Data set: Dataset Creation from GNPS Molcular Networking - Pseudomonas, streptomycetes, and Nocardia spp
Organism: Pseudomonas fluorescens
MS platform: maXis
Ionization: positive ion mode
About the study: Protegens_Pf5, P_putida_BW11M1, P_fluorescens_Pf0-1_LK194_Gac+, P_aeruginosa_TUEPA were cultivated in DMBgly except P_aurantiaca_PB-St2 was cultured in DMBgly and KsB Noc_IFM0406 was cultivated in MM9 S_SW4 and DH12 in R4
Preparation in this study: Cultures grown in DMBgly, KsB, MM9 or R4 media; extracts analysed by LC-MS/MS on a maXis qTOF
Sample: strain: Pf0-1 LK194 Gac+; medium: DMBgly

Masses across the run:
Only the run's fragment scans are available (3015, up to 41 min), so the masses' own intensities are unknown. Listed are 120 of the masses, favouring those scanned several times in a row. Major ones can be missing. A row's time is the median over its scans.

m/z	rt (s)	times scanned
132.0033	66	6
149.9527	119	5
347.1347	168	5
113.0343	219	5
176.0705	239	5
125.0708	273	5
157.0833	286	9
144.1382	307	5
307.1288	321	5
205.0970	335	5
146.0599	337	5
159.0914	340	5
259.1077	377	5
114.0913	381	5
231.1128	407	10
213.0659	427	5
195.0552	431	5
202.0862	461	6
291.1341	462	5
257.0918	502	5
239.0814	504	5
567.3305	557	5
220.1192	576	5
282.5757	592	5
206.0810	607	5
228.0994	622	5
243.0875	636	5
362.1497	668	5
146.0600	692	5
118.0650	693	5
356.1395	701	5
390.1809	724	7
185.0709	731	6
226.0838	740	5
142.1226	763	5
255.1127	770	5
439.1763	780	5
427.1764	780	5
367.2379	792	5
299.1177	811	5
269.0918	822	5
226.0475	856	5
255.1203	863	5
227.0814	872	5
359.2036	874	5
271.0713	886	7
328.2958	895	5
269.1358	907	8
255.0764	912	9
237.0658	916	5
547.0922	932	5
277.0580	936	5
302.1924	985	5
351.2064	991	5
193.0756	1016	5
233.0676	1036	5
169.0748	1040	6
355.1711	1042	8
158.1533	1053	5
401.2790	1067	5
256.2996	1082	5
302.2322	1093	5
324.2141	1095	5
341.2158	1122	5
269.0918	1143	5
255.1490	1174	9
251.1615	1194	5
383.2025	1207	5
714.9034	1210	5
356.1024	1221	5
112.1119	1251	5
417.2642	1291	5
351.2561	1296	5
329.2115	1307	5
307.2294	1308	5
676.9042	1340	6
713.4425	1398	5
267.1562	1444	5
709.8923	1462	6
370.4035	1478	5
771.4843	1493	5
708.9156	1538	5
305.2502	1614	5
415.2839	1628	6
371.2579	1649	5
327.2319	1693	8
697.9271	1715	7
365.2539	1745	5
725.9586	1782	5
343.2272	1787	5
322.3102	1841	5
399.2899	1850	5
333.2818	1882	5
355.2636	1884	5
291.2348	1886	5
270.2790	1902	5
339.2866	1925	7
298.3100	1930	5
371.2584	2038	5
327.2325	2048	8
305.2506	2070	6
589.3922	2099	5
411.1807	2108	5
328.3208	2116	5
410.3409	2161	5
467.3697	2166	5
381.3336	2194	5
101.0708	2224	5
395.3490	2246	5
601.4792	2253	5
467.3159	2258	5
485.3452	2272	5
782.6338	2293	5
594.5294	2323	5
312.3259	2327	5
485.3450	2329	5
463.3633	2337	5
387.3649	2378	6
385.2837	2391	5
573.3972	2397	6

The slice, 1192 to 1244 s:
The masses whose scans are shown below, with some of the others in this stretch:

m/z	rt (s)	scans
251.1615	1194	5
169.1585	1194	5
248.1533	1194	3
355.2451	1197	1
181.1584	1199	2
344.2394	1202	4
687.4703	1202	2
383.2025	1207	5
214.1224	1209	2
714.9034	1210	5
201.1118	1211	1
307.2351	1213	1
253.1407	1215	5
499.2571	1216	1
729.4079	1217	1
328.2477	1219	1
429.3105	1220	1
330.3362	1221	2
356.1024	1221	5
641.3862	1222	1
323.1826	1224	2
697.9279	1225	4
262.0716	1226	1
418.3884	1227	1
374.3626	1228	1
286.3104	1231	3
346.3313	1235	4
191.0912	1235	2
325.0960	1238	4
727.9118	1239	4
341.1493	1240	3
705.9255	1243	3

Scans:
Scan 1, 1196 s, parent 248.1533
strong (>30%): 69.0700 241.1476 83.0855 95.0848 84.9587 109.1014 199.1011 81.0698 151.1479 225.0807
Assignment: Fragments with one fitting formula: 109.1014 C8H13+, 83.0855 C6H11+, 81.0698 C6H9+, 69.0700 C5H9+.

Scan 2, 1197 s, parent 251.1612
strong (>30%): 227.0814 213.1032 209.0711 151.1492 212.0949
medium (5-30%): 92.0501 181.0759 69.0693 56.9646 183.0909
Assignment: Fragments with one fitting formula: 151.1492 C11H19+, 69.0693 C5H9+.

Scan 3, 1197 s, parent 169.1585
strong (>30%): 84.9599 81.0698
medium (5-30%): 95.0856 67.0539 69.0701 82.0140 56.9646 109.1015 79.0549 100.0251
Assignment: C11H21O+; most likely C11H20O as [M+H]+. No structure assigned.

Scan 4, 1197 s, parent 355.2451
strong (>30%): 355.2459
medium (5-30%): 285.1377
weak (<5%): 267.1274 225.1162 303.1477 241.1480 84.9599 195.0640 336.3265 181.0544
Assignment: Not annotated.

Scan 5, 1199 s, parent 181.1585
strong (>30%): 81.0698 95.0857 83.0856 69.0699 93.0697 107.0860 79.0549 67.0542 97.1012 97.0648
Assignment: The ion is C12H21O+.

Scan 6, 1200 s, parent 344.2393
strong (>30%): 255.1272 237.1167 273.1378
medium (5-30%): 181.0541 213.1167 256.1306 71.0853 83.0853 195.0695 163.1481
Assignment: Fragments with one fitting formula: 163.1481 C12H19+, 83.0853 C6H11+, 71.0853 C5H11+.

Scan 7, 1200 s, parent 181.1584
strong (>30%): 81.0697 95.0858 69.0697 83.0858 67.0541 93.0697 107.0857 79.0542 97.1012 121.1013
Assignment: The ion is C12H21O+.

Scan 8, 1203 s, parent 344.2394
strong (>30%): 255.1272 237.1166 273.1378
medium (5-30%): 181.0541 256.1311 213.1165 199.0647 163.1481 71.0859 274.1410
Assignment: Fragments with one fitting formula: 163.1481 C12H19+, 71.0859 C5H11+.

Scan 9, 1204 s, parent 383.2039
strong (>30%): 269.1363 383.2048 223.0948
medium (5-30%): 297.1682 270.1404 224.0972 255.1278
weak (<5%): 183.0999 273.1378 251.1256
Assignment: C18H32NaO7+; most likely C18H32O7 as [M+Na]+. No structure assigned.

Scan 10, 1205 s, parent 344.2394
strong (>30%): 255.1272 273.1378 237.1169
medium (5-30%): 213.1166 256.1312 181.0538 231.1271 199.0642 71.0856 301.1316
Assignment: Fragments with one fitting formula: 71.0856 C5H11+.

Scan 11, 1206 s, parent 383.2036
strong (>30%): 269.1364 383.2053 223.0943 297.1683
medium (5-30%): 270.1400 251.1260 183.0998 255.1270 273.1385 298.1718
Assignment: C18H32NaO7+; most likely C18H32O7 as [M+Na]+. No structure assigned.

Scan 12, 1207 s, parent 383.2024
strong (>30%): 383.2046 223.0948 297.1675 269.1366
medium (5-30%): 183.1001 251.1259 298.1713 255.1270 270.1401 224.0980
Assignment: C18H32NaO7+; most likely C18H32O7 as [M+Na]+. No structure assigned.

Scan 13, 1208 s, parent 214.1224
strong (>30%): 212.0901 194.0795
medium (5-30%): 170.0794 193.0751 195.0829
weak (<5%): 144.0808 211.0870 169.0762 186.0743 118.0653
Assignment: Tentative composition C14H16NO+. Much of the strong signal is not assigned to this ion.

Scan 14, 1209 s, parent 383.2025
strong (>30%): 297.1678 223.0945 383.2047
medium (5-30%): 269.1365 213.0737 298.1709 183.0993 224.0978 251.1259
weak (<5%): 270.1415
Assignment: C18H32NaO7+; most likely C18H32O7 as [M+Na]+. No structure assigned.

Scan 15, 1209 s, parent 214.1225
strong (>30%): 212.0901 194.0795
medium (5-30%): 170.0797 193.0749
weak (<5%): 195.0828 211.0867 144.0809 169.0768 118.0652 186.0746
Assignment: Tentative composition C14H16NO+. Much of the strong signal is not assigned to this ion.

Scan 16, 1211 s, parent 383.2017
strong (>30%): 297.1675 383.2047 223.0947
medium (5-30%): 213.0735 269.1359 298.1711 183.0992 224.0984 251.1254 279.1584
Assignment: C18H32NaO7+; most likely C18H32O7 as [M+Na]+. No structure assigned.

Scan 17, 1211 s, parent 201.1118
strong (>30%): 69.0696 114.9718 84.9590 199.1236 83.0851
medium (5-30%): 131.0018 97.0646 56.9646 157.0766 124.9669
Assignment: Mass differences fit C5H8O4 to 69.0696. The ion is C10H17O4+. Much of the strong signal is not assigned to this ion.

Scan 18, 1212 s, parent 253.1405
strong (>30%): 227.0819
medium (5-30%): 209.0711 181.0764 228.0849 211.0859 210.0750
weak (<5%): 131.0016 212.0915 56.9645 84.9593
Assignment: Tentative composition C12H22NaO4+. This spectrum alone may not be enough to confirm it. Much of the strong signal is not assigned to this ion.

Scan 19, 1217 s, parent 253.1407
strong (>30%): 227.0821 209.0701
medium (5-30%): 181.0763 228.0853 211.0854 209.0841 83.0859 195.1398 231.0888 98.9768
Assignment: Tentative composition C12H22NaO4+. This spectrum alone may not be enough to confirm it. Much of the strong signal is not assigned to this ion.

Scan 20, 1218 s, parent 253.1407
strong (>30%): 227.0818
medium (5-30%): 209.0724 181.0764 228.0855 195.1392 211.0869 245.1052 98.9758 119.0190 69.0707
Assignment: Tentative composition C12H22NaO4+. This spectrum alone may not be enough to confirm it. Much of the strong signal is not assigned to this ion.

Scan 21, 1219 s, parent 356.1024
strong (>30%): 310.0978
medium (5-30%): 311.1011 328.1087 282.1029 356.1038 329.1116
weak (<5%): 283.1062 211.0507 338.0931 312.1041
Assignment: C21H14N3O3+; most likely C21H13N3O3 as [M+H]+. No structure assigned.
Ranked candidates for C21H13N3O3 [M+H]+: 0.43 Pityriacitrin B, O=C(O)c1cc2c([nH]c3ccccc32)c(C(=O)c2c[nH]c3ccccc23)n1; 0.10 O=C(O)c1cc2c([nH]c3ccccc32)c(=O)c(-c2c[nH]c3ccccc23)n1; 0.47 something else

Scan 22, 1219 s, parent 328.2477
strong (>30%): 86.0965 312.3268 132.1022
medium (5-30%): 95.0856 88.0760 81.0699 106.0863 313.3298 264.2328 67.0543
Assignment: C18H34NO4+; most likely C18H33NO4 as [M+H]+. No structure assigned.

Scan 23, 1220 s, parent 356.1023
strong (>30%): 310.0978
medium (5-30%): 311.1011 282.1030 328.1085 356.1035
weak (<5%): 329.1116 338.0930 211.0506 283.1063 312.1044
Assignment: C21H14N3O3+; most likely C21H13N3O3 as [M+H]+. No structure assigned.
Ranked candidates for C21H13N3O3 [M+H]+: 0.43 Pityriacitrin B, O=C(O)c1cc2c([nH]c3ccccc32)c(C(=O)c2c[nH]c3ccccc23)n1; 0.10 O=C(O)c1cc2c([nH]c3ccccc32)c(=O)c(-c2c[nH]c3ccccc23)n1; 0.47 something else

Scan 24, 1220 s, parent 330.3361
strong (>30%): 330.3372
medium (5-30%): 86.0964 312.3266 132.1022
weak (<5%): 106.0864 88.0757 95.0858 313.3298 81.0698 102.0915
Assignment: The ion is C20H44NO2+.

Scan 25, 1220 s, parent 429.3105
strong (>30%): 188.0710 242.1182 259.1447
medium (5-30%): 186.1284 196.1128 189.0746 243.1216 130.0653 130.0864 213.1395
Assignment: Tentative composition C26H41N2O3+.

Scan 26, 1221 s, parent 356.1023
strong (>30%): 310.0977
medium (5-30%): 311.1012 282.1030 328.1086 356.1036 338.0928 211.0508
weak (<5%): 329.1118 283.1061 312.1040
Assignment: C21H14N3O3+; most likely C21H13N3O3 as [M+H]+. No structure assigned.
Ranked candidates for C21H13N3O3 [M+H]+: 0.43 Pityriacitrin B, O=C(O)c1cc2c([nH]c3ccccc32)c(C(=O)c2c[nH]c3ccccc23)n1; 0.10 O=C(O)c1cc2c([nH]c3ccccc32)c(=O)c(-c2c[nH]c3ccccc23)n1; 0.47 something else

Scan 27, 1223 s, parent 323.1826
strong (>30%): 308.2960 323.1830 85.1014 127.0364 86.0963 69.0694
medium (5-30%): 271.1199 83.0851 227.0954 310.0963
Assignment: Fragments with one fitting formula: 86.0963 C5H12N+, 85.1014 C6H13+, 83.0851 C6H11+, 69.0694 C5H9+. Possible markers: 86.0963 (leucine or isoleucine immonium).

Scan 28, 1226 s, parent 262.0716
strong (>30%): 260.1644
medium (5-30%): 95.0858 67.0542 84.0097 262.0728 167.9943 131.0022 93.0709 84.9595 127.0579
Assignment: The ion is C14H16NS2+. This scan alone may not settle the call. Much of the strong signal is not assigned to this ion.

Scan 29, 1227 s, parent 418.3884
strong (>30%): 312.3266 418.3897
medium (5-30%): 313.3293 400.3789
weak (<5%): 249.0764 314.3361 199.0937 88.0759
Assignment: Tentative formulas, best first: C24H52NO4+, score 0.86.

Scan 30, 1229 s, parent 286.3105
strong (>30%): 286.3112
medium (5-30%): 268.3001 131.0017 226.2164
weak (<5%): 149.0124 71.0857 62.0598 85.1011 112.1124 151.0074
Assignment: Mass differences fit H2O to 268.3001. Tentative composition C18H40NO+.

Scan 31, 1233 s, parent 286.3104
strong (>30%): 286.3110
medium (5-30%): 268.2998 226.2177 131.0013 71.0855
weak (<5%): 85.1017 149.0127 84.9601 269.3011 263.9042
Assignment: Mass differences fit H2O to 268.2998. The ion is C18H40NO+.

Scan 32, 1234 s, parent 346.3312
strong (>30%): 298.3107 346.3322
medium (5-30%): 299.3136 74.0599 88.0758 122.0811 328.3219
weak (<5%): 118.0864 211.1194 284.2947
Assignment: The ion is C20H44NO3+.
Ranked candidates for C20H44NO3 [M]+: 0.18 CCCCCCCCCCCCCCCC[N+](O)(CCO)CCO (in silico); 0.82 something else

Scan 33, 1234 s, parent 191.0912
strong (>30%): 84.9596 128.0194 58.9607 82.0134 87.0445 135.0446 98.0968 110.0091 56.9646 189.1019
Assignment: Tentative composition C8H15O5+. Much of the strong signal is not assigned to this ion.

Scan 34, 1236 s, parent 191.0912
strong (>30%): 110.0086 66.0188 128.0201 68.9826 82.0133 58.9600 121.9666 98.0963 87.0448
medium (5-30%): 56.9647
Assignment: Tentative composition C8H15O5+. Much of the strong signal is not assigned to this ion.

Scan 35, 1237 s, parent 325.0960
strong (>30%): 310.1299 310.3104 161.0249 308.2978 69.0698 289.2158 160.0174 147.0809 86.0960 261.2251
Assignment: Fragments with one fitting formula: 86.0960 C5H12N+, 69.0698 C5H9+. Possible markers: 86.0960 (leucine or isoleucine immonium).

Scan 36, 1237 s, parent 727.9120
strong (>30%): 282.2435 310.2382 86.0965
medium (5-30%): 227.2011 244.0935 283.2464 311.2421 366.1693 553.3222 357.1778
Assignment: Fragments with one fitting formula: 86.0965 C5H12N+. Possible markers: 86.0965 (leucine or isoleucine immonium).

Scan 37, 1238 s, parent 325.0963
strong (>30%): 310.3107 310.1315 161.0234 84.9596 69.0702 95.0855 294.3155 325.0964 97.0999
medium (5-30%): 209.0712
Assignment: Fragments with one fitting formula: 95.0855 C7H11+, 69.0702 C5H9+.

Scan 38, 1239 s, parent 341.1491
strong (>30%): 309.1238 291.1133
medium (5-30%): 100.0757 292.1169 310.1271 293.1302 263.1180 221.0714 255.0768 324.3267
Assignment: C19H21N2O4+; most likely C19H20N2O4 as [M+H]+. No structure assigned.

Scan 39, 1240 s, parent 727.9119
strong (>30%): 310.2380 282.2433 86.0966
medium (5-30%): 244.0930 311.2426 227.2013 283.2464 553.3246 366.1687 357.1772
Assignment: Fragments with one fitting formula: 86.0966 C5H12N+. Possible markers: 86.0966 (leucine or isoleucine immonium).

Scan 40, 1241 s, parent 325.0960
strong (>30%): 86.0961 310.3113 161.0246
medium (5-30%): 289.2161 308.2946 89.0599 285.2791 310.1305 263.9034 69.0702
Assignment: Fragments with one fitting formula: 89.0599 C4H9O2+, 86.0961 C5H12N+, 69.0702 C5H9+. Possible markers: 89.0599 (polyethylene glycol unit), 86.0961 (leucine or isoleucine immonium).

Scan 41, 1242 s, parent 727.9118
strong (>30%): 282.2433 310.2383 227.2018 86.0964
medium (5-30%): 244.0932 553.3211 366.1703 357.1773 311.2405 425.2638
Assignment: Fragments with one fitting formula: 86.0964 C5H12N+. Possible markers: 86.0964 (leucine or isoleucine immonium).

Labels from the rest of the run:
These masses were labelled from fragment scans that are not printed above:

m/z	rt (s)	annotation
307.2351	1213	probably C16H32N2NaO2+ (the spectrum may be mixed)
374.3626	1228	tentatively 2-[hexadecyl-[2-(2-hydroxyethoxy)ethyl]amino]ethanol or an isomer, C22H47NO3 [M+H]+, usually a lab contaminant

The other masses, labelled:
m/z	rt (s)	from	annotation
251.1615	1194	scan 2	not assigned
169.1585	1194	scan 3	probably C11H20O [M+H]+
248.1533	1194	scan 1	not assigned
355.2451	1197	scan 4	not assigned
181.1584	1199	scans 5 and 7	C12H21O+
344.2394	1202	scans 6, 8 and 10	not assigned
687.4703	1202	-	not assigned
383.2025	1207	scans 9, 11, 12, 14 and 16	probably C18H32O7 [M+Na]+
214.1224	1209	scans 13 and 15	tentatively C14H16NO+ (the spectrum may be mixed)
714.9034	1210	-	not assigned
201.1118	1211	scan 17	probably C10H17O4+ (the spectrum may be mixed)
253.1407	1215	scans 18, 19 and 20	tentatively C12H22NaO4+ (the spectrum may be mixed)
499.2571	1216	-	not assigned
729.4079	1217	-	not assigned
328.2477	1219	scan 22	probably C18H33NO4 [M+H]+
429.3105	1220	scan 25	tentatively C26H41N2O3+
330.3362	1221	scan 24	C20H44NO2+, in a PEG-type series, so probably a contaminant
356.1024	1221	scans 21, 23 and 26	probably C21H13N3O3 [M+H]+
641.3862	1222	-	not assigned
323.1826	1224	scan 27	not assigned
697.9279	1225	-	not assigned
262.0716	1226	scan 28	probably C14H16NS2+ (the spectrum may be mixed)
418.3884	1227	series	likely an ethoxylated polymer, in a series 44.026 Da apart in neutral mass
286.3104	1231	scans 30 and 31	tentatively C18H40NO+, in a PEG-type series, so probably a contaminant
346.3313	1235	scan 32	C20H44NO3+
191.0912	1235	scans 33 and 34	tentatively C8H15O5+ (the spectrum may be mixed)
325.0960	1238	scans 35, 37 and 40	not assigned
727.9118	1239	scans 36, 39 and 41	not assigned
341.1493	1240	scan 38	probably C19H20N2O4 [M+H]+
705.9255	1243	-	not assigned